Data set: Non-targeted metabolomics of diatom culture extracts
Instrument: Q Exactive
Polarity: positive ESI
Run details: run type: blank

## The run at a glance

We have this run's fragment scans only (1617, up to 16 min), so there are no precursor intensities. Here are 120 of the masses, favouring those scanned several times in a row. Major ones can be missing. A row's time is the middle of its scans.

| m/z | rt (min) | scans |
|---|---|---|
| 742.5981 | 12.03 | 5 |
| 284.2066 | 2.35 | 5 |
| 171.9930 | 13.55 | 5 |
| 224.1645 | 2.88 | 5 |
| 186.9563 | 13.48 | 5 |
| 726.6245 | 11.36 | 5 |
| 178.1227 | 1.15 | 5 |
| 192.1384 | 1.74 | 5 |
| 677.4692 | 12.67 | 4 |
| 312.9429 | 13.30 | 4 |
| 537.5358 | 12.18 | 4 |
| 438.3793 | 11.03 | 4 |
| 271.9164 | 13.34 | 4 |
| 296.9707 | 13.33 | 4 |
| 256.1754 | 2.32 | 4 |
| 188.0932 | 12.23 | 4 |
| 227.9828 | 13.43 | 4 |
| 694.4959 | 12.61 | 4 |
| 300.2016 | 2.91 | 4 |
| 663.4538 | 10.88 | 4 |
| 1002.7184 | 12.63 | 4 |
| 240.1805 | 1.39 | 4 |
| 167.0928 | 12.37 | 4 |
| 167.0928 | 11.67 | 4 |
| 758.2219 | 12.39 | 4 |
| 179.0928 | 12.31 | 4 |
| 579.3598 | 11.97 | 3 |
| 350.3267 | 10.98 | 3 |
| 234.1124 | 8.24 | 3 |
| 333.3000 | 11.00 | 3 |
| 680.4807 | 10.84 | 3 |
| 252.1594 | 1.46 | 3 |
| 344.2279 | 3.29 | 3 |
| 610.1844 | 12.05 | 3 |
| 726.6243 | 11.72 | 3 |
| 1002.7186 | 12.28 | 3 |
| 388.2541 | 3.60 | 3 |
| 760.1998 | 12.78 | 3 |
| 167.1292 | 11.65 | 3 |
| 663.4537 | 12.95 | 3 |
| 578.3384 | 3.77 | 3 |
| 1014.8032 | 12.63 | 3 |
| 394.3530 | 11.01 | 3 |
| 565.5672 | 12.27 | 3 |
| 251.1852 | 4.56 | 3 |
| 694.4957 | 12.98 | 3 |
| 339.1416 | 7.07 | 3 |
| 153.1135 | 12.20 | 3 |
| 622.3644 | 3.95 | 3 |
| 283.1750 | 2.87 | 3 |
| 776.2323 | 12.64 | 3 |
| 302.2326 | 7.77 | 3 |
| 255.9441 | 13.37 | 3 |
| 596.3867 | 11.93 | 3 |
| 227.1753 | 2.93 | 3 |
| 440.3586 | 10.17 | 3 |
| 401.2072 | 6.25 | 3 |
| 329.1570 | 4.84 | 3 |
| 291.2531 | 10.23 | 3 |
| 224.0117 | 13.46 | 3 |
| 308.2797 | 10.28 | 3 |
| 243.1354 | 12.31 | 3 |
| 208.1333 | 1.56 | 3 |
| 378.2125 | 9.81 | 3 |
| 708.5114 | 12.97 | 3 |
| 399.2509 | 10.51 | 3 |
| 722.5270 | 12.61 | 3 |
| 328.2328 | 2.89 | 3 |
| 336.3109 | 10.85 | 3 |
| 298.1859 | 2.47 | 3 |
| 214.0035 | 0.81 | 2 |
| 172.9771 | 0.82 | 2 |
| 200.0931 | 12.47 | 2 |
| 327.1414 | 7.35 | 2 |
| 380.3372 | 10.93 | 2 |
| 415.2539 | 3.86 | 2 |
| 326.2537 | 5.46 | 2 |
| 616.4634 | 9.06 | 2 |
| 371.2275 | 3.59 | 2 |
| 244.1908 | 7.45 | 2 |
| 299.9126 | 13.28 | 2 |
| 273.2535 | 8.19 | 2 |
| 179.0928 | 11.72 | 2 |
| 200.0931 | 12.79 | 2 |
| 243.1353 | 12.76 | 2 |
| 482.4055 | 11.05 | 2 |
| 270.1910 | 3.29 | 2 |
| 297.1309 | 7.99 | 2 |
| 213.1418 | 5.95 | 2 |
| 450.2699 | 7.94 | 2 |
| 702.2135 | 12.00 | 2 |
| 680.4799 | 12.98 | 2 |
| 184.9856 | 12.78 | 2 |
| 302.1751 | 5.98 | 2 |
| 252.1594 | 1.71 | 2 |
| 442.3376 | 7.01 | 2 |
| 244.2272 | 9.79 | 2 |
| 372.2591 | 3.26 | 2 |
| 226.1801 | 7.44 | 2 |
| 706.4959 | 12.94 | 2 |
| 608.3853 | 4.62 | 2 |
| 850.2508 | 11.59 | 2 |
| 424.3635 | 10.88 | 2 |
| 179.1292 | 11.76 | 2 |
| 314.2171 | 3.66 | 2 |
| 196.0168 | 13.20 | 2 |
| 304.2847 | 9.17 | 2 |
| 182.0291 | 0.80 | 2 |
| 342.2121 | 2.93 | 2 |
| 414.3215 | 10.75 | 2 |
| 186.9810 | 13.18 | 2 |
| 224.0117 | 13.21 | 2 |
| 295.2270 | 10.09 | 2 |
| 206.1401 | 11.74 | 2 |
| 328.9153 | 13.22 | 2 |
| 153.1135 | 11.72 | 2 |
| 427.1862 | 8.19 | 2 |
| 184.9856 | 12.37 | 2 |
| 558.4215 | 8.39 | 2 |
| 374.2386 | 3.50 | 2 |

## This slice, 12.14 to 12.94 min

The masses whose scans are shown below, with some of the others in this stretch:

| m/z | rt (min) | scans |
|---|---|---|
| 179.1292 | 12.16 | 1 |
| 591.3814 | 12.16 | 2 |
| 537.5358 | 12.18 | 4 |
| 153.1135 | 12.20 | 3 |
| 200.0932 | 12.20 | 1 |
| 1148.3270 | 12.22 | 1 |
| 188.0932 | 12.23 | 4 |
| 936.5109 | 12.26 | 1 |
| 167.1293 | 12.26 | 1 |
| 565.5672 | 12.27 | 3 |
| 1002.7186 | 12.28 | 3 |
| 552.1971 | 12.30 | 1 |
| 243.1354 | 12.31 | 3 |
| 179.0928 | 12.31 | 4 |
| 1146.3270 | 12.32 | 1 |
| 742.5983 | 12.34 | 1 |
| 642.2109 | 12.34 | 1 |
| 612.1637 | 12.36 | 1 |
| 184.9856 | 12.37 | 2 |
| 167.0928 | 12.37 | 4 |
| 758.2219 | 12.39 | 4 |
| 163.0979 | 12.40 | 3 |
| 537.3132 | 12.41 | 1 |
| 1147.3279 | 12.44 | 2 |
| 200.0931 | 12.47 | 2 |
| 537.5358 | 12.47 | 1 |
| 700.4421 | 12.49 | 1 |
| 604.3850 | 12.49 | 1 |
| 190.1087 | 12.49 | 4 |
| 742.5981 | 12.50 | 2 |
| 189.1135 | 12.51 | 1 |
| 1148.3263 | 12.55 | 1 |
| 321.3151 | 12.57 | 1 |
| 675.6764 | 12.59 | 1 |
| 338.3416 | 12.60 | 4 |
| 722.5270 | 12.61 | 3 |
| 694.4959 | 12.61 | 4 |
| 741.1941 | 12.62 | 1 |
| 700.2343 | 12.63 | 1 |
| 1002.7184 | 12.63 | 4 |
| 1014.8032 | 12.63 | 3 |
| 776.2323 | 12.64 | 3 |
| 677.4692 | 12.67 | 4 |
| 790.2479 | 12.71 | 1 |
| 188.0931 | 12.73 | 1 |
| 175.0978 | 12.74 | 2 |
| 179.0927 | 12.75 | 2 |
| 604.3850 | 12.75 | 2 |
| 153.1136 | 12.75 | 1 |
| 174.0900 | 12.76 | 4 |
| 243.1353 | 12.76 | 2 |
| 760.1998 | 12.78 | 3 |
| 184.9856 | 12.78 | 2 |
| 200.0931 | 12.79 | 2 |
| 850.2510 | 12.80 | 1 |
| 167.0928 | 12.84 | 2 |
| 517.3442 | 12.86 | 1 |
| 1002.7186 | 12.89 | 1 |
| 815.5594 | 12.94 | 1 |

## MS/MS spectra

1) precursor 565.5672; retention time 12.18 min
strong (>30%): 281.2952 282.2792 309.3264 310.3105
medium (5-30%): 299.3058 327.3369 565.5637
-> Ion formula C36H73N2O2+; adduct and structure open.

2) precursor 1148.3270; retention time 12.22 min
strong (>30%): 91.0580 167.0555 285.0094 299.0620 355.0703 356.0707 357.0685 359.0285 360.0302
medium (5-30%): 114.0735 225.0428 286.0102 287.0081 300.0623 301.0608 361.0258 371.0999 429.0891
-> Reads as siloxane background ion. Confidence 0.95.

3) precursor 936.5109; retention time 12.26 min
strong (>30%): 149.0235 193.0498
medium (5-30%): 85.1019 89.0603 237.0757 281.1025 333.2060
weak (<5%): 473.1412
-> By mass alone: 149.0235 C8H5O3+, 89.0603 C4H9O2+, 85.1019 C6H13+. Often a marker: 149.0235 (phthalate); isomers are possible.

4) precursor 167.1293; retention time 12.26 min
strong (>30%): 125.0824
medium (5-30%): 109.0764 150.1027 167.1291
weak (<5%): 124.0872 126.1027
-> Ion formula C8H15N4+; adduct and structure open. Confidence 1.00.
Peaks:
  167.1291 C8H15N4+ precursor
  150.1027 C8H12N3+ (loss of NH3)
  125.0824 C5H9N4+ (loss of C3H6)
  109.0764 C6H9N2+ (loss of C2H6N2)

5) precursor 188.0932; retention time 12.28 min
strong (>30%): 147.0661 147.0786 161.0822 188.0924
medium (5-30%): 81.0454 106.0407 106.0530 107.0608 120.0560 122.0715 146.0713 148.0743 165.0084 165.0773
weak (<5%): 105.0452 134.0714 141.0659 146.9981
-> Ion formula C9H10N5+; adduct and structure open. Confidence 0.98.
Peaks:
  188.0924 C9H10N5+ precursor
  161.0822 C8H9N4+ (loss of HCN)
  148.0743 C7H8N4+•
  147.0786 C8H9N3+•
  147.0661 C7H7N4+ (loss of C2H3N)
  146.0713 C8H8N3+ (loss of CH2N2)
  134.0714 C7H8N3+ (loss of C2H2N2)
  122.0715 C6H8N3+ (loss of C3H2N2)
  120.0560 C6H6N3+ (loss of C3H4N2)
  107.0608 C6H7N2+ (loss of C3H3N3)
  106.0530 C6H6N2+•
  106.0407 C5H4N3+ (loss of C4H6N2)
  105.0452 C6H5N2+ (loss of C3H5N3)
  81.0454 C4H5N2+

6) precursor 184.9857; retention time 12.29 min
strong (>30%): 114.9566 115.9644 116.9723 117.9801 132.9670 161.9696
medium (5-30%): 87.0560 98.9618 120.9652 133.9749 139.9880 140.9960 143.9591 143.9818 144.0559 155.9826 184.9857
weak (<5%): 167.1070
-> Reads as inorganic or metal-containing ion. Confidence 0.80.

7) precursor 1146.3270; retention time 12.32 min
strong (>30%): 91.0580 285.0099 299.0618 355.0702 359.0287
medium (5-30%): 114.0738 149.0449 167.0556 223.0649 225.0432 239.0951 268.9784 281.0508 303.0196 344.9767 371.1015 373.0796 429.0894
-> Reads as siloxane background ion. Confidence 0.95.

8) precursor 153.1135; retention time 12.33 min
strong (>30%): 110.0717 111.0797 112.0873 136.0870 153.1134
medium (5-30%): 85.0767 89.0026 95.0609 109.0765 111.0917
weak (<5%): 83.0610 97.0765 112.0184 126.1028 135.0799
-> Ion formula C7H13N4+; adduct and structure open. Confidence 1.00.
Peaks:
  153.1134 C7H13N4+ precursor
  136.0870 C7H10N3+ (loss of NH3)
  112.0873 C5H10N3+ (loss of C2H3N)
  111.0917 C6H11N2+ (loss of CH2N2)
  110.0717 C5H8N3+ (loss of C2H5N)
  109.0765 C6H9N2+ (loss of CH4N2)
  95.0609 C5H7N2+ (loss of C2H6N2)
  85.0767 C4H9N2+ (loss of C3H4N2)

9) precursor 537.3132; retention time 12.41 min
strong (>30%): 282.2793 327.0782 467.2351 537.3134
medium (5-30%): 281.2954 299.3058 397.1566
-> Tentative composition C33H46O4P+.

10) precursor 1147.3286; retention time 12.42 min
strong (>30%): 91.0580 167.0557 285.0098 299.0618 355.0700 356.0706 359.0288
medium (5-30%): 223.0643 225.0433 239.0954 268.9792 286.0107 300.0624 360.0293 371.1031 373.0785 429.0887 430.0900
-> Reads as siloxane background ion. Confidence 0.95.

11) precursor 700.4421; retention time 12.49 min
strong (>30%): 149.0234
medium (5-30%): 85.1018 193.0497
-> Candidate ion formulas, none certain: C40H62NO9+, score 0.81. Top candidate: [M+H]+ of C40H61NO9. If C40H62NO9+: peaks explained: 193.0497 C10H9O4+, 149.0234 C8H5O3+, 85.1018 C6H13+.

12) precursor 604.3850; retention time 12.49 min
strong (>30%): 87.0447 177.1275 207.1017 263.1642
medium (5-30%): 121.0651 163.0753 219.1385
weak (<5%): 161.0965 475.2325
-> Likely Cc1cc(CCC(=O)OCCOCCOCCOC(=O)CCc2cc(C)c(O)c(C(C)(C)C)c2)cc(C(C)(C)C)c1O (C34H50O8, [M+NH4]+). Confidence 0.85.
Peaks:
  263.1642 C16H23O3+ from *CCOC(=O)CCc1cc(C)c(O)c(C(C)(C)C)c1
  219.1385 C14H19O2+ from *C(=O)CCc1cc(C)c(O)c(C(C)(C)C)c1
  207.1017 C12H15O3+
  177.1275 C12H17O+ from *Cc1cc(C)c(O)c(C(C)(C)C)c1
  163.0753 C10H11O2+
  121.0651 C8H9O+
  87.0447 C4H7O2+
Candidates for C34H50O8 [M+NH4]+, with the chance of each:
  Cc1cc(CCC(=O)OCCOCCOCCOC(=O)CCc2cc(C)c(O)c(C(C)(C)C)c2)cc(C(C)(C)C)c1O (85%)
  none of these (15%)

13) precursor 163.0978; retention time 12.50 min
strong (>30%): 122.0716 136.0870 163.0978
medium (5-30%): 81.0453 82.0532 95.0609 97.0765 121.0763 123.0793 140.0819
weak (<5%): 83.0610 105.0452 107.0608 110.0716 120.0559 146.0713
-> Ion formula C8H11N4+; adduct and structure open. Confidence 1.00.
Peaks:
  163.0978 C8H11N4+ precursor
  146.0713 C8H8N3+ (loss of NH3)
  136.0870 C7H10N3+ (loss of HCN)
  123.0793 C6H9N3+•
  122.0716 C6H8N3+ (loss of C2H3N)
  121.0763 C7H9N2+ (loss of CH2N2)
  97.0765 C5H9N2+ (loss of C3H2N2)
  95.0609 C5H7N2+ (loss of C3H4N2)
  81.0453 C4H5N2+ (loss of C4H6N2)

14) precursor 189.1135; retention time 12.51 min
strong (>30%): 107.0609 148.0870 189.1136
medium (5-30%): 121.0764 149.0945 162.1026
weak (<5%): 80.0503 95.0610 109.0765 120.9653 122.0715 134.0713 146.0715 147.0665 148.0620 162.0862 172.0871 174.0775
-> Ion formula C10H13N4+; adduct and structure open. Confidence 0.99.
Peaks:
  189.1136 C10H13N4+ precursor
  172.0871 C10H10N3+ (loss of NH3)
  162.1026 C9H12N3+ (loss of HCN)
  148.0870 C8H10N3+ (loss of C2H3N)
  147.0665 C7H7N4+ (loss of C3H6)
  121.0764 C7H9N2+ (loss of C3H4N2)
  107.0609 C6H7N2+ (loss of C4H6N2)

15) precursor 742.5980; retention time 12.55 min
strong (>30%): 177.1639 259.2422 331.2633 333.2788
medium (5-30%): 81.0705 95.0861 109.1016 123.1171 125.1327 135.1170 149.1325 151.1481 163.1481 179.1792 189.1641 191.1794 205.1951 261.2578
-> C46H80NO6+; most likely C46H76O6 as [M+NH4]+. No structure assigned. Confidence 0.93.
Peaks:
  261.2578 C19H33+
  259.2422 C19H31+
  205.1951 C15H25+
  191.1794 C14H23+
  189.1641 C14H21+
  179.1792 C13H23+
  177.1639 C13H21+
  163.1481 C12H19+
  151.1481 C11H19+
  149.1325 C11H17+
  135.1170 C10H15+
  125.1327 C9H17+
  123.1171 C9H15+
  109.1016 C8H13+
  95.0861 C7H11+
  81.0705 C6H9+

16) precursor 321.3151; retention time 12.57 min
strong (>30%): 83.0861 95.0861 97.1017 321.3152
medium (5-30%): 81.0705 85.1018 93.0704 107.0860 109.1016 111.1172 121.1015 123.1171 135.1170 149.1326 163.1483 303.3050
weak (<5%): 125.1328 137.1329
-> Ion formula C22H41O+; adduct and structure open. Confidence 1.00. Class: Fatty Acyls. Possibly formed in the source.
Peaks:
  321.3152 C22H41O+ precursor
  303.3050 C22H39+ (loss of H2O)
  163.1483 C12H19+
  149.1326 C11H17+
  137.1329 C10H17+
  135.1170 C10H15+
  125.1328 C9H17+
  123.1171 C9H15+
  121.1015 C9H13+
  111.1172 C8H15+
  109.1016 C8H13+
  107.0860 C8H11+
  97.1017 C7H13+
  95.0861 C7H11+
  93.0704 C7H9+
  85.1018 C6H13+
  83.0861 C6H11+
  81.0705 C6H9+

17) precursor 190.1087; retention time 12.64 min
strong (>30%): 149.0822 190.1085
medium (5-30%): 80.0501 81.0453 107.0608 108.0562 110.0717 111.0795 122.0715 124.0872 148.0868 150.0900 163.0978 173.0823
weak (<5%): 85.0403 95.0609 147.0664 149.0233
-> Ion formula C9H12N5+; adduct and structure open. Confidence 0.99.
Peaks:
  190.1085 C9H12N5+ precursor
  173.0823 C9H9N4+ (loss of NH3)
  163.0978 C8H11N4+ (loss of HCN)
  150.0900 C7H10N4+•
  149.0822 C7H9N4+ (loss of C2H3N)
  148.0868 C8H10N3+ (loss of CH2N2)
  147.0664 C7H7N4+ (loss of C2H5N)
  124.0872 C6H10N3+ (loss of C3H2N2)
  122.0715 C6H8N3+ (loss of C3H4N2)
  110.0717 C5H8N3+ (loss of C4H4N2)
  108.0562 C5H6N3+ (loss of C4H6N2)
  107.0608 C6H7N2+ (loss of C3H5N3)
  81.0453 C4H5N2+
  80.0501 C5H6N+

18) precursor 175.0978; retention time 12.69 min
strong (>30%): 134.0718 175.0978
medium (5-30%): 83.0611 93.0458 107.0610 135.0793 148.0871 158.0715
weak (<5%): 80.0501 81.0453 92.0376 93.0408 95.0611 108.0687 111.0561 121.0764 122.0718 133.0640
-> Ion formula C9H11N4+; adduct and structure open. Confidence 0.97.
Peaks:
  175.0978 C9H11N4+ precursor
  158.0715 C9H8N3+ (loss of NH3)
  148.0871 C8H10N3+ (loss of HCN)
  135.0793 C7H9N3+•
  134.0718 C7H8N3+ (loss of C2H3N)
  122.0718 C6H8N3+ (loss of C3H3N)
  121.0764 C7H9N2+ (loss of C2H2N2)
  107.0610 C6H7N2+ (loss of C3H4N2)
  95.0611 C5H7N2+ (loss of C4H4N2)
  93.0458 C5H5N2+ (loss of C4H6N2)
  83.0611 C4H7N2+ (loss of C5H4N2)
  81.0453 C4H5N2+ (loss of C5H6N2)
  80.0501 C5H6N+ (loss of C4H5N3)

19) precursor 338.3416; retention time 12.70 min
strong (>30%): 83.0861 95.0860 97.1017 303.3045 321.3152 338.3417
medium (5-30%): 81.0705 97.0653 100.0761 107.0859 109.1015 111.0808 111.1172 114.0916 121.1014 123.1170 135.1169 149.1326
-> C22H44NO+; most likely C22H43NO as [M+H]+. No structure assigned. Confidence 0.98.
Peaks:
  338.3417 C22H44NO+ precursor
  149.1326 C11H17+
  135.1169 C10H15+
  123.1170 C9H15+
  121.1014 C9H13+
  114.0916 C6H12NO+
  111.1172 C8H15+
  111.0808 C7H11O+
  109.1015 C8H13+
  107.0859 C8H11+
  100.0761 C5H10NO+
  97.1017 C7H13+
  97.0653 C6H9O+
  95.0860 C7H11+
  83.0861 C6H11+
  81.0705 C6H9+

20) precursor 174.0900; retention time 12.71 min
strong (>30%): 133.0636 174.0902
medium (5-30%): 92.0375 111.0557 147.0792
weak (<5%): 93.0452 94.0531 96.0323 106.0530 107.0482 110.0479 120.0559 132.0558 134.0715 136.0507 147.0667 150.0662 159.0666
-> Mass differences fit HCN to 147.0792. By mass alone: 147.0667 C7H7N4+, 134.0715 C7H8N3+, 132.0558 C7H6N3+.

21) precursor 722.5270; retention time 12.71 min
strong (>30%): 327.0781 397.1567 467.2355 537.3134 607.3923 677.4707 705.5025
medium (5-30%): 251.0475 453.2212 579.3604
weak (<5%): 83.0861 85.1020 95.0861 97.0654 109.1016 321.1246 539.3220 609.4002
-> Tentative composition C45H73NO4P+. Another ion of the same compound would help confirm this. Confidence 0.58.
Peaks:
  705.5025 C45H70O4P+ (loss of NH3)
  677.4707 C43H66O4P+ (loss of C2H7N)
  607.3923 C38H56O4P+
  579.3604 C36H52O4P+
  537.3134 C33H46O4P+
  467.2355 C28H36O4P+
  453.2212 C27H34O4P+
  397.1567 C23H26O4P+
  251.0475 C12H12O4P+

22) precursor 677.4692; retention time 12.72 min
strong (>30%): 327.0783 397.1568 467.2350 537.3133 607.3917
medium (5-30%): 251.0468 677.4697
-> Tentative composition C43H66O4P+. Confidence 0.67.
Peaks:
  677.4697 C43H66O4P+ precursor
  607.3917 C38H56O4P+ (loss of C5H10)
  537.3133 C33H46O4P+
  467.2350 C28H36O4P+
  397.1568 C23H26O4P+
  327.0783 C18H16O4P+
  251.0468 C12H12O4P+
Candidates for C43H65O4P [M+H]+, with the chance of each:
  CCC(C)(C)c1ccc(OP(=O)(Oc2ccc(C(C)(C)CC)cc2C(C)(C)CC)Oc2ccc(C(C)(C)CC)cc2C(C)(C)CC)cc1 (in silico) (17%)
  none of these (83%)

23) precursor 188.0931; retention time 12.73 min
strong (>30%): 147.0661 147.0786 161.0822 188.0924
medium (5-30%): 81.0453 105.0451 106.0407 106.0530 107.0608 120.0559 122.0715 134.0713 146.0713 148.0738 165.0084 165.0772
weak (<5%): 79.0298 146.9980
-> Ion formula C9H10N5+; adduct and structure open. Confidence 0.98.
Peaks:
  188.0924 C9H10N5+ precursor
  161.0822 C8H9N4+ (loss of HCN)
  147.0661 C7H7N4+ (loss of C2H3N)
  146.0713 C8H8N3+ (loss of CH2N2)
  134.0713 C7H8N3+ (loss of C2H2N2)
  122.0715 C6H8N3+ (loss of C3H2N2)
  120.0559 C6H6N3+ (loss of C3H4N2)
  107.0608 C6H7N2+ (loss of C3H3N3)
  106.0530 C6H6N2+•
  106.0407 C5H4N3+ (loss of C4H6N2)
  105.0451 C6H5N2+ (loss of C3H5N3)
  81.0453 C4H5N2+
  79.0298 C4H3N2+

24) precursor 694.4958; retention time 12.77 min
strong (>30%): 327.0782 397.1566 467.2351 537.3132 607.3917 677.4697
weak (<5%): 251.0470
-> Tentative composition C43H69NO4P+. Confidence 0.50.
Peaks:
  677.4697 C43H66O4P+ (loss of NH3)
  607.3917 C38H56O4P+ (loss of C5H13N)
  537.3132 C33H46O4P+
  467.2351 C28H36O4P+
  397.1566 C23H26O4P+
  251.0470 C12H12O4P+

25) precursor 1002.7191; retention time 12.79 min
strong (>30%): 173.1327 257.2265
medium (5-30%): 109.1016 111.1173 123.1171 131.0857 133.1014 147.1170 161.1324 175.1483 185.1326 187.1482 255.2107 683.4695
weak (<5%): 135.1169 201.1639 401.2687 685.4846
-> Tentative composition C65H96NO7+. Confidence 0.56.
Peaks:
  685.4846 C45H65O5+
  683.4695 C45H63O5+
  257.2265 C19H29+
  255.2107 C19H27+
  187.1482 C14H19+
  185.1326 C14H17+
  175.1483 C13H19+
  173.1327 C13H17+
  161.1324 C12H17+
  147.1170 C11H15+
  135.1169 C10H15+
  133.1014 C10H13+
  131.0857 C10H11+
  123.1171 C9H15+
  111.1173 C8H15+
  109.1016 C8H13+

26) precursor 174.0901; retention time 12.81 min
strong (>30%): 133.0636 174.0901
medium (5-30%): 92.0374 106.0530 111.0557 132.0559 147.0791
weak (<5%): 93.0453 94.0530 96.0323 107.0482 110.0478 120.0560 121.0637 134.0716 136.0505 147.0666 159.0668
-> Mass differences fit HCN to 147.0791. By mass alone: 147.0666 C7H7N4+, 134.0716 C7H8N3+, 132.0559 C7H6N3+.

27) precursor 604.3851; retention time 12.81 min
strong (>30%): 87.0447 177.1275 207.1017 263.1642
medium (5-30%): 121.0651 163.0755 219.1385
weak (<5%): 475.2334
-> Likely Cc1cc(CCC(=O)OCCOCCOCCOC(=O)CCc2cc(C)c(O)c(C(C)(C)C)c2)cc(C(C)(C)C)c1O (C34H50O8, [M+NH4]+). Confidence 0.85.
Peaks:
  263.1642 C16H23O3+ from *CCOC(=O)CCc1cc(C)c(O)c(C(C)(C)C)c1
  219.1385 C14H19O2+ from *C(=O)CCc1cc(C)c(O)c(C(C)(C)C)c1
  207.1017 C12H15O3+
  177.1275 C12H17O+ from *Cc1cc(C)c(O)c(C(C)(C)C)c1
  163.0755 C10H11O2+
  121.0651 C8H9O+
  87.0447 C4H7O2+
Candidates for C34H50O8 [M+NH4]+, with the chance of each:
  Cc1cc(CCC(=O)OCCOCCOCCOC(=O)CCc2cc(C)c(O)c(C(C)(C)C)c2)cc(C(C)(C)C)c1O (85%)
  none of these (15%)

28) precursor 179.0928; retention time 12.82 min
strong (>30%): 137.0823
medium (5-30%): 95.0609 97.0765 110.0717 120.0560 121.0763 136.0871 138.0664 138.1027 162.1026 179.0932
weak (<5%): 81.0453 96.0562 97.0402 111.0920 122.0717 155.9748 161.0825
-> C8H11N4O+; most likely C8H10N4O as [M+H]+. No structure assigned. Confidence 0.82.
Peaks:
  179.0932 C8H11N4O+ precursor
  161.0825 C8H9N4+ (loss of H2O)
  138.0664 C6H8N3O+ (loss of C2H3N)
  137.0823 C6H9N4+ (loss of C2H2O)
  136.0871 C7H10N3+ (loss of HNCO)
  121.0763 C7H9N2+ (loss of CH2N2O)
  120.0560 C6H6N3+ (loss of C2H5NO)
  111.0920 C6H11N2+ (loss of C2N2O)
  110.0717 C5H8N3+ (loss of C3H3NO)
  97.0765 C5H9N2+ (loss of C3H2N2O)
  97.0402 C4H5N2O+ (loss of C4H6N2)
  96.0562 C4H6N3+ (loss of C4H5NO)
  95.0609 C5H7N2+ (loss of C3H4N2O)

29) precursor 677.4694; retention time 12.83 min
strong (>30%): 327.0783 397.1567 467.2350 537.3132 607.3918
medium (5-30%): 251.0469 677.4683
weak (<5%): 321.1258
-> Tentative composition C43H66O4P+. Confidence 0.67.
Peaks:
  677.4683 C43H66O4P+ precursor
  607.3918 C38H56O4P+ (loss of C5H10)
  537.3132 C33H46O4P+
  467.2350 C28H36O4P+
  397.1567 C23H26O4P+
  327.0783 C18H16O4P+
  251.0469 C12H12O4P+
Candidates for C43H65O4P [M+H]+, with the chance of each:
  CCC(C)(C)c1ccc(OP(=O)(Oc2ccc(C(C)(C)CC)cc2C(C)(C)CC)Oc2ccc(C(C)(C)CC)cc2C(C)(C)CC)cc1 (in silico) (17%)
  none of these (83%)

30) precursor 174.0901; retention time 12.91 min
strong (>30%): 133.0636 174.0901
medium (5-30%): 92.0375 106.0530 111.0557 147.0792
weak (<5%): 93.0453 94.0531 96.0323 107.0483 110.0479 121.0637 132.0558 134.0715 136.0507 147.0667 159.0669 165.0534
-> Mass differences fit HCN to 147.0792. By mass alone: 147.0667 C7H7N4+, 134.0715 C7H8N3+, 132.0558 C7H6N3+.

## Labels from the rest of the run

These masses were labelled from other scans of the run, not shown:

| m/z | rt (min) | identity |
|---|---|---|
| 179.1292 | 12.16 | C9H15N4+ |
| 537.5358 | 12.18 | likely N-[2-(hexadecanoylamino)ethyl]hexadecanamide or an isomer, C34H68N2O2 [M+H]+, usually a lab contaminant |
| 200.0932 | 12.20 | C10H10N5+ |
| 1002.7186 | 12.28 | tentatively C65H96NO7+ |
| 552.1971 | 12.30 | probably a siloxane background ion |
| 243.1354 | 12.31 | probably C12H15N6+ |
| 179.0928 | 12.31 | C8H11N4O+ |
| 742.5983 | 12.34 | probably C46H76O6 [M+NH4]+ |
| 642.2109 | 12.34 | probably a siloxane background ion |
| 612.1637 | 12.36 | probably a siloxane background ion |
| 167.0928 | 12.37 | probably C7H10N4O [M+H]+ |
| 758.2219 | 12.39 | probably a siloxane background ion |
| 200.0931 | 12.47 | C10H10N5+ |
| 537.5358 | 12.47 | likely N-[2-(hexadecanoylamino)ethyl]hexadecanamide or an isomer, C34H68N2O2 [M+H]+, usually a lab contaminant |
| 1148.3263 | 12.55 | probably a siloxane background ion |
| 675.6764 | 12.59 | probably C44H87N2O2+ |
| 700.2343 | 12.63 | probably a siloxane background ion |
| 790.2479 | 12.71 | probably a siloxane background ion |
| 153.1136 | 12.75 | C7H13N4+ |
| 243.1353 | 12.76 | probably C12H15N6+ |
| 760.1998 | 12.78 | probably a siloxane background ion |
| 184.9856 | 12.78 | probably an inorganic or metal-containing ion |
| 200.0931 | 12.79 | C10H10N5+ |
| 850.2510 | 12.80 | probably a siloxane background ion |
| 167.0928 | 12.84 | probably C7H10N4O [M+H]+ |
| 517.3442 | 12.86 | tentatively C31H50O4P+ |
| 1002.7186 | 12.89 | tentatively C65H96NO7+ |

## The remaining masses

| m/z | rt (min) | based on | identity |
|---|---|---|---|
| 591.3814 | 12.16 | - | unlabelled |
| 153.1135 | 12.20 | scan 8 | C7H13N4+ |
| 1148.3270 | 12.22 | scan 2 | probably a siloxane background ion |
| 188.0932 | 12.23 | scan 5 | C9H10N5+ |
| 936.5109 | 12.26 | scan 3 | unlabelled |
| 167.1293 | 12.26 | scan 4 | C8H15N4+ |
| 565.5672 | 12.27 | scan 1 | probably C36H73N2O2+ |
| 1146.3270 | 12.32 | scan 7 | probably a siloxane background ion |
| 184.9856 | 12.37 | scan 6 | probably an inorganic or metal-containing ion |
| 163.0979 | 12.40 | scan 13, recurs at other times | C8H11N4+ (perhaps background, or a peak's tail) |
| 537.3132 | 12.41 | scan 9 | tentatively C33H46O4P+ |
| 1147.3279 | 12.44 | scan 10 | probably a siloxane background ion |
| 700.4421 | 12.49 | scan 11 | unlabelled |
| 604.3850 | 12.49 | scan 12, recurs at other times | likely Cc1cc(CCC(=O)OCCOCCOCCOC(=O)CCc2cc(C)c(O)c(C(C)(C)C)c2)cc(C(C)(C)C)c1O, C34H50O8 [M+NH4]+, usually a lab contaminant (perhaps background, or a peak's tail) |
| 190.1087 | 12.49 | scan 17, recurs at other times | C9H12N5+ (perhaps background, or a peak's tail) |
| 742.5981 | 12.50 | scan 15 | probably C46H76O6 [M+NH4]+ |
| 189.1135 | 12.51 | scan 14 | C10H13N4+ |
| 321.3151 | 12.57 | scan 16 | C22H41O+ |
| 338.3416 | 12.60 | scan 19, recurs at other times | probably C22H43NO [M+H]+ (perhaps background, or a peak's tail) |
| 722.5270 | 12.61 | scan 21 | tentatively C45H73NO4P+ |
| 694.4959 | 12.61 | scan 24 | tentatively C43H69NO4P+ |
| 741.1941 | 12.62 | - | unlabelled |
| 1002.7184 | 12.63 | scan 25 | tentatively C65H96NO7+ |
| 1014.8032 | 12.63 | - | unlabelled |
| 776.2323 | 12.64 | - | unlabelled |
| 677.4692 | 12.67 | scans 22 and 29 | tentatively C43H66O4P+ |
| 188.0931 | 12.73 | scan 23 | C9H10N5+ |
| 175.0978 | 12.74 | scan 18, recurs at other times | C9H11N4+ (perhaps background, or a peak's tail) |
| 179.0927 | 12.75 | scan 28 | probably C8H10N4O [M+H]+ |
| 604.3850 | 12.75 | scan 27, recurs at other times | likely Cc1cc(CCC(=O)OCCOCCOCCOC(=O)CCc2cc(C)c(O)c(C(C)(C)C)c2)cc(C(C)(C)C)c1O, C34H50O8 [M+NH4]+, usually a lab contaminant (perhaps background, or a peak's tail) |
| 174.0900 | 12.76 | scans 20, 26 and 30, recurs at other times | unlabelled (perhaps background, or a peak's tail) |
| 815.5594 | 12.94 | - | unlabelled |